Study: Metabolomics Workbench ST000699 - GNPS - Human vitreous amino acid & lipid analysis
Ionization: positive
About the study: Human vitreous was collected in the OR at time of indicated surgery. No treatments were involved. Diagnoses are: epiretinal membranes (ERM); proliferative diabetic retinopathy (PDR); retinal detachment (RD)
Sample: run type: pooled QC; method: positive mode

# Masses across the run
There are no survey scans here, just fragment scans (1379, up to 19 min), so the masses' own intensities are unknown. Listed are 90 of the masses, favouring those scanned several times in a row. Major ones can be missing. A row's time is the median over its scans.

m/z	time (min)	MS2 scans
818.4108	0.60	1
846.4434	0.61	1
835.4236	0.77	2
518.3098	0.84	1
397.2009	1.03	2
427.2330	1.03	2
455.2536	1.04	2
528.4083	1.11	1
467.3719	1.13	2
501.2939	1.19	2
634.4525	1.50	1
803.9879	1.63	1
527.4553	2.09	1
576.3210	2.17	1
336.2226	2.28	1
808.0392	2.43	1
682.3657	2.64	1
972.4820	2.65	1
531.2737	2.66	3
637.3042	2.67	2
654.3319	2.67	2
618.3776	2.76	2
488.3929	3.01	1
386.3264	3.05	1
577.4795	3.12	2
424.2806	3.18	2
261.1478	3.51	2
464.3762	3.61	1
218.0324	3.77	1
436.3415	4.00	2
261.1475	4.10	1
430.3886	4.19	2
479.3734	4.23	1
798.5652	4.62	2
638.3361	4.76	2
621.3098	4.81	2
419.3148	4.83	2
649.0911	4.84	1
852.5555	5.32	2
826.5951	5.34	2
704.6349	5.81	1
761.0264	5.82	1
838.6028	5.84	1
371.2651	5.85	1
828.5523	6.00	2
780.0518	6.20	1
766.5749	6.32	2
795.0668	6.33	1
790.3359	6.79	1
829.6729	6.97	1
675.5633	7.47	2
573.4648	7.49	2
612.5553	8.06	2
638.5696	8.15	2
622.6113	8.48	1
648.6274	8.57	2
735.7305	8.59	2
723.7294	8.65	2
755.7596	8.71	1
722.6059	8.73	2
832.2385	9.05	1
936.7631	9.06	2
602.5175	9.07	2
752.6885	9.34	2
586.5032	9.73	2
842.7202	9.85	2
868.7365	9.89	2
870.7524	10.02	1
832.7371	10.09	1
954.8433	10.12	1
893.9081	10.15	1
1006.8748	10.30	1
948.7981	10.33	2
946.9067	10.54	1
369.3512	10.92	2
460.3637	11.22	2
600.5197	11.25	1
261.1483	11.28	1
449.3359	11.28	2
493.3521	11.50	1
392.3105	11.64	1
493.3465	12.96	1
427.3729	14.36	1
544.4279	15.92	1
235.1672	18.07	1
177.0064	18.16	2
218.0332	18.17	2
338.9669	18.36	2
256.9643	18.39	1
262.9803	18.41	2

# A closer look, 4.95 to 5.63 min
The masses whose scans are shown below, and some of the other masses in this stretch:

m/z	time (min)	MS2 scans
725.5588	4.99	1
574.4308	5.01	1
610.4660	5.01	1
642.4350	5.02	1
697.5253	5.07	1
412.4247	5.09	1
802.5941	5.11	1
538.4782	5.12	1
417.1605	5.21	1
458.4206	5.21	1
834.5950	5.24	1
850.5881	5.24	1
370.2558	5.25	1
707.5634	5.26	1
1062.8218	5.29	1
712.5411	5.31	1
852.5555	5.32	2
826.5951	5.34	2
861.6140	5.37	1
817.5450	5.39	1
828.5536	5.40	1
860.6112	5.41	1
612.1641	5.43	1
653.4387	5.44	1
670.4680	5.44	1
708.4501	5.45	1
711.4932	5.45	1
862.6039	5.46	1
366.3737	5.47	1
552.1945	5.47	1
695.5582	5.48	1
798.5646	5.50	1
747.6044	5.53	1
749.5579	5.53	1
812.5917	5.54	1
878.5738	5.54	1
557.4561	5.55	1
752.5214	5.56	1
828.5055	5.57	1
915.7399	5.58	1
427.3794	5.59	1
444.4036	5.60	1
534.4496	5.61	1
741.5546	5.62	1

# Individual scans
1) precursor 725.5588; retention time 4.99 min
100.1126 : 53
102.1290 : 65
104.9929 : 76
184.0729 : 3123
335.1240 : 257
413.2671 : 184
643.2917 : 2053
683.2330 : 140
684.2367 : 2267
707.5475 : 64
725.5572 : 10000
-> C41H78N2O6P+; most likely C41H77N2O6P as [M+H]+. No structure assigned.

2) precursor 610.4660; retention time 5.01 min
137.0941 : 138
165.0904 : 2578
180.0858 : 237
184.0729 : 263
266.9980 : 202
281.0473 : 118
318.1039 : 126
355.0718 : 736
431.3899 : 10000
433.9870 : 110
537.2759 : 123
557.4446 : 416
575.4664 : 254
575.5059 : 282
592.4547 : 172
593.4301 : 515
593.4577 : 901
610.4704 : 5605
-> Tentatively Cc1c(C)c2c(c(C)c1OC1OC(CO)C(O)C(O)C1O)CCC(C)(CCCC(C)CCCC(C)CCCC(C)C)O2 or a related isomer (C35H60O7, [M+NH4]+). (p = 0.65).
Peak formulas, by exact mass: 610.4704 = C35H64NO7+ (precursor); 557.4446 = C32H61O7+ (loss of C3H3N); 431.3899 = C29H51O2+; 165.0904 = C10H13O2+

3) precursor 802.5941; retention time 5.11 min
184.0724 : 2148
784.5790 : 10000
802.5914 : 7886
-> Best ion formula, uncertain: C44H85NO9P+. A better scan would help confirm this.

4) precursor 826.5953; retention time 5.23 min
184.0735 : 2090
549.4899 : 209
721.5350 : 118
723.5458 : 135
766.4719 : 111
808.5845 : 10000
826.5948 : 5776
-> Probably PC 38:4;O, C46H84NO9P, as [M+H]+. (p = 0.71).
Peak formulas, by exact mass: 826.5948 = C46H85NO9P+ (precursor); 808.5845 = C46H83NO8P+ (loss of H2O); 184.0735 = C5H15NO4P+

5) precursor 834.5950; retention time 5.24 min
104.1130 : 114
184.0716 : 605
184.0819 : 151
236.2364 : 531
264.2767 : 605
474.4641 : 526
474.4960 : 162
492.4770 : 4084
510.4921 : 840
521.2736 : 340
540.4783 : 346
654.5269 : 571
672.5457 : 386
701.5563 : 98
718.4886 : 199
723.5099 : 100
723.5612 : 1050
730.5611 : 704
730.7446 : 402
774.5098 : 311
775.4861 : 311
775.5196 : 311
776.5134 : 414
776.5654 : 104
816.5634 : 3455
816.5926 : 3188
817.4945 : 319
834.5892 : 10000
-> C44H84NO13+; most likely C44H83NO13 as [M+H]+. No structure assigned. (p = 0.98). Likely class: Sphingolipids.
Peak formulas, by exact mass: 834.5892 = C44H84NO13+ (precursor); 816.5634 = C44H80O13+•; 776.5134 = C40H74NO13+ (loss of C4H10); 775.5196 = C41H75O13+ (loss of C3H9N); 723.5612 = C39H79O11+; 718.4886 = C41H68NO9+; 672.5457 = C38H74NO8+; 654.5269 = C38H72NO7+; 510.4921 = C32H64NO3+; 492.4770 = C32H62NO2+; 236.2364 = C16H30N+

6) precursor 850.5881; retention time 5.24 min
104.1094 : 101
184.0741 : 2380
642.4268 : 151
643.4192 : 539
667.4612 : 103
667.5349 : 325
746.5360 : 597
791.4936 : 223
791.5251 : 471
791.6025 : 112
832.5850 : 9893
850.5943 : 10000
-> Probably PC 40:6;O, C48H84NO9P, as [M+H]+. (p = 0.85).
Peak formulas, by exact mass: 850.5943 = C48H85NO9P+ (precursor); 832.5850 = C48H83NO8P+ (loss of H2O); 791.5251 = C45H76O9P+ (loss of C3H9N); 184.0741 = C5H15NO4P+

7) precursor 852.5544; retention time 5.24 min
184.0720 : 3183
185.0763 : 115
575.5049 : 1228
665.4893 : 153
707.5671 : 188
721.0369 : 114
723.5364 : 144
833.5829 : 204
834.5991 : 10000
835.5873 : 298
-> Best ion formula, uncertain: C43H83NO13P+. A better scan would help confirm this.

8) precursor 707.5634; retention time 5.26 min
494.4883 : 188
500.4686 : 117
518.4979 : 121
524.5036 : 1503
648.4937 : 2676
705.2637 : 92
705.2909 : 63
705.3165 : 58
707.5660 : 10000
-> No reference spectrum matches. Candidate ion formulas, none certain: C38H80N2O7P+, score 0.10. Precursor loses C3H9N to 648.4937.

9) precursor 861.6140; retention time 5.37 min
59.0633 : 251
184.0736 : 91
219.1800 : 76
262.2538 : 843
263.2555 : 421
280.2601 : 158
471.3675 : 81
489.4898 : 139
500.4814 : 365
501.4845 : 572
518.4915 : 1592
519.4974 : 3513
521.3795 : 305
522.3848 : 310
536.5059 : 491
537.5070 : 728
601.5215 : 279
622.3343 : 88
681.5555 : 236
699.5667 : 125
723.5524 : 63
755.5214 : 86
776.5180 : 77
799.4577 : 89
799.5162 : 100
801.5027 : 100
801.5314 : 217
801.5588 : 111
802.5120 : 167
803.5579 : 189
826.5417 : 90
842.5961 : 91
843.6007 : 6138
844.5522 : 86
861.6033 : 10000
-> Best ion formula, uncertain: C46H86NO13+. The selected precursor is its M+1 isotope peak.

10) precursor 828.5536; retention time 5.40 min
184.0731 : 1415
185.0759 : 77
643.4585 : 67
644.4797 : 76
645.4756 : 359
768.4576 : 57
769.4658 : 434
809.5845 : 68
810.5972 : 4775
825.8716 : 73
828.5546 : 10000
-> Best ion formula, uncertain: C48H79NO8P+.

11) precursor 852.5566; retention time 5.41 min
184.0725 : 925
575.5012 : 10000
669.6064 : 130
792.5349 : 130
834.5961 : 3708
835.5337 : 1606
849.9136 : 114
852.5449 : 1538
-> phosphatidylinositol; PI 34:2; C43H79O13P; [M+NH4]+.
Peak formulas, by exact mass: 835.5337 = C43H80O13P+ (loss of NH3); 575.5012 = C37H67O4+

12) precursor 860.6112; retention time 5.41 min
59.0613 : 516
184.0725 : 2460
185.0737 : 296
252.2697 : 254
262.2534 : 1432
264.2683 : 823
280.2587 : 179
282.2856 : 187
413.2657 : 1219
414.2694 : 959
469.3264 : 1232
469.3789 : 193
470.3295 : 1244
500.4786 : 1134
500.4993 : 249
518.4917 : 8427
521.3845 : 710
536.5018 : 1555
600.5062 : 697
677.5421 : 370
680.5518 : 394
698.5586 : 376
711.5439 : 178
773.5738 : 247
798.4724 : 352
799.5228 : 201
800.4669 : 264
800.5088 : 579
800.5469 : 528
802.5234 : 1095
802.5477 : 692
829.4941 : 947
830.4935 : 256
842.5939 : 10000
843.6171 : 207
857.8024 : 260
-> Composition C46H86NO13+; not identified further. (p = 1.00).
Peak formulas, by exact mass: 536.5018 = C34H66NO3+; 521.3845 = C31H53O6+; 518.4917 = C34H64NO2+; 470.3295 = C29H44NO4+; 414.2694 = C18H40NO9+; 264.2683 = C18H34N+; 262.2534 = C18H32N+

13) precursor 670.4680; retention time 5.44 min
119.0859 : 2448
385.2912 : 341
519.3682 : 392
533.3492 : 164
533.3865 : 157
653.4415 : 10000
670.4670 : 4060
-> C40H64NO7+; most likely C40H60O7 as [M+NH4]+. No structure assigned. (p = 0.79).
Peak formulas, by exact mass: 670.4670 = C40H64NO7+ (precursor); 653.4415 = C40H61O7+ (loss of NH3); 119.0859 = C9H11+

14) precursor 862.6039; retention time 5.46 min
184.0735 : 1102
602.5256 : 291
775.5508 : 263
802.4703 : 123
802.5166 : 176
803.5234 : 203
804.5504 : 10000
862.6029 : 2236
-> Tentatively the lipid Hex2Cer 34:2;O2 (C46H85NO13, [M+H]+). The selected precursor is its M+2 isotope peak. (p = 0.56)

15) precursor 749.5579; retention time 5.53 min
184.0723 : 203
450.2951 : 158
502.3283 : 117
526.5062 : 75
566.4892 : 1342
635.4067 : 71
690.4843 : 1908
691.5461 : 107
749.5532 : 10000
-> C41H79N2NaO6P+; most likely C41H79N2O6P as [M+Na]+. No structure assigned. (p = 0.98).
Peak formulas, by exact mass: 749.5532 = C41H79N2NaO6P+ (precursor); 691.5461 = C40H77NaO5P+ (loss of CH2N2O); 690.4843 = C38H70NNaO6P+ (loss of C3H9N); 450.2951 = C20H46NNaO6P+

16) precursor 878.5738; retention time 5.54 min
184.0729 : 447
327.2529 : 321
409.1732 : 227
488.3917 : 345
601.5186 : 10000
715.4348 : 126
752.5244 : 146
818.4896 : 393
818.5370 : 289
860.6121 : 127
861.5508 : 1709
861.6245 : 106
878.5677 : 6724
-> Fragments are those of a phosphatidylinositol. Mass fits PI 36:3, C45H81O13P, as [M+NH4]+. Sum composition; the individual chains are not resolved.
Peak formulas, by exact mass: 878.5677 = C45H85NO13P+ (precursor); 861.5508 = C45H82O13P+ (loss of NH3); 601.5186 = C39H69O4+

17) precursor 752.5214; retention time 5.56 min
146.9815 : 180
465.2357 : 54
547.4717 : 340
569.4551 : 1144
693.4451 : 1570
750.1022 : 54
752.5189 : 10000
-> C40H76NNaO8P+; most likely C40H76NO8P as [M+Na]+. No structure assigned. (p = 0.98).
Peak formulas, by exact mass: 752.5189 = C40H76NNaO8P+ (precursor); 693.4451 = C37H67NaO8P+ (loss of C3H9N); 146.9815 = C2H5NaO4P+

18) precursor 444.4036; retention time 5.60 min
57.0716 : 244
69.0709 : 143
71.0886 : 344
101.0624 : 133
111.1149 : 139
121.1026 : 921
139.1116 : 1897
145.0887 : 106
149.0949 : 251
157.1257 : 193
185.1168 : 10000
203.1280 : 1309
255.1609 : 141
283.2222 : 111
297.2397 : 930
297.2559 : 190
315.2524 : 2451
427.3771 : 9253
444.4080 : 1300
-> Composition C26H54NO4+; not identified further. (p = 1.00).
Peak formulas, by exact mass: 444.4080 = C26H54NO4+ (precursor); 427.3771 = C26H51O4+ (loss of NH3); 315.2524 = C18H35O4+; 203.1280 = C10H19O4+; 185.1168 = C10H17O3+; 139.1116 = C9H15O+; 121.1026 = C9H13+

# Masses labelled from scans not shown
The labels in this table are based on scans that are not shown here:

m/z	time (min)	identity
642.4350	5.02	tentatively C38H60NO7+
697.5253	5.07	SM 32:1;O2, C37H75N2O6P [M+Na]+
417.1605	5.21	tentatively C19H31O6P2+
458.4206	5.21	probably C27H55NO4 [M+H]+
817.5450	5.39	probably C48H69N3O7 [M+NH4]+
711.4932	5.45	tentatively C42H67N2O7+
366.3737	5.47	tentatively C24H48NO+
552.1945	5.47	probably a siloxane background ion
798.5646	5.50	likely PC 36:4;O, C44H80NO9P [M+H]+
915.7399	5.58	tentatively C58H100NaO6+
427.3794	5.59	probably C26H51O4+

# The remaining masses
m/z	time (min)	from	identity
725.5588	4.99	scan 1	probably C41H77N2O6P [M+H]+
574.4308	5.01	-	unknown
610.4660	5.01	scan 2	tentatively Cc1c(C)c2c(c(C)c1OC1OC(CO)C(O)C(O)C1O)CCC(C)(CCCC(C)CCCC(C)CCCC(C)C)O2 or an isomer, C35H60O7 [M+NH4]+
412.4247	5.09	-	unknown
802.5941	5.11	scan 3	tentatively C44H85NO9P+
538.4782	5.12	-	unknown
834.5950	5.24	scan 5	probably C44H83NO13 [M+H]+
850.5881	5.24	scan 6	likely PC 40:6;O, C48H84NO9P [M+H]+
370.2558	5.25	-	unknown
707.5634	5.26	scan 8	unknown
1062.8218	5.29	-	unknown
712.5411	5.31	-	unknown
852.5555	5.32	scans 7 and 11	PI 34:2, C43H79O13P [M+NH4]+
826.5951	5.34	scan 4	likely PC 38:4;O, C46H84NO9P [M+H]+
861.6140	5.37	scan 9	perhaps an isotope peak of C46H86NO13+
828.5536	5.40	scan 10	tentatively C48H79NO8P+
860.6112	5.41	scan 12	C46H86NO13+
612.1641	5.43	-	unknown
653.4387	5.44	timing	probably [M+H]+ of the molecule that gives 670.4680 (C40H60O7)
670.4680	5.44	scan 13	probably C40H60O7 [M+NH4]+
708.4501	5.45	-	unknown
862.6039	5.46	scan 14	perhaps an isotope peak of C46H86NO13+
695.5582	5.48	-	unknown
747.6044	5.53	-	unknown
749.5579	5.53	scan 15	probably C41H79N2O6P [M+Na]+
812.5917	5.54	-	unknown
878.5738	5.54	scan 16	PI 36:3, C45H81O13P [M+NH4]+
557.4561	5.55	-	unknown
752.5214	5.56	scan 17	probably C40H76NO8P [M+Na]+
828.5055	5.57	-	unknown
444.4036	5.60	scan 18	C26H54NO4+
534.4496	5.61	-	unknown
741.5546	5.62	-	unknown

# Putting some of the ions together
- At 5.44 min, 2 masses probably come from one molecule, C40H60O7: 670.4680 [M+NH4]+ and 653.4387 [M+H]+.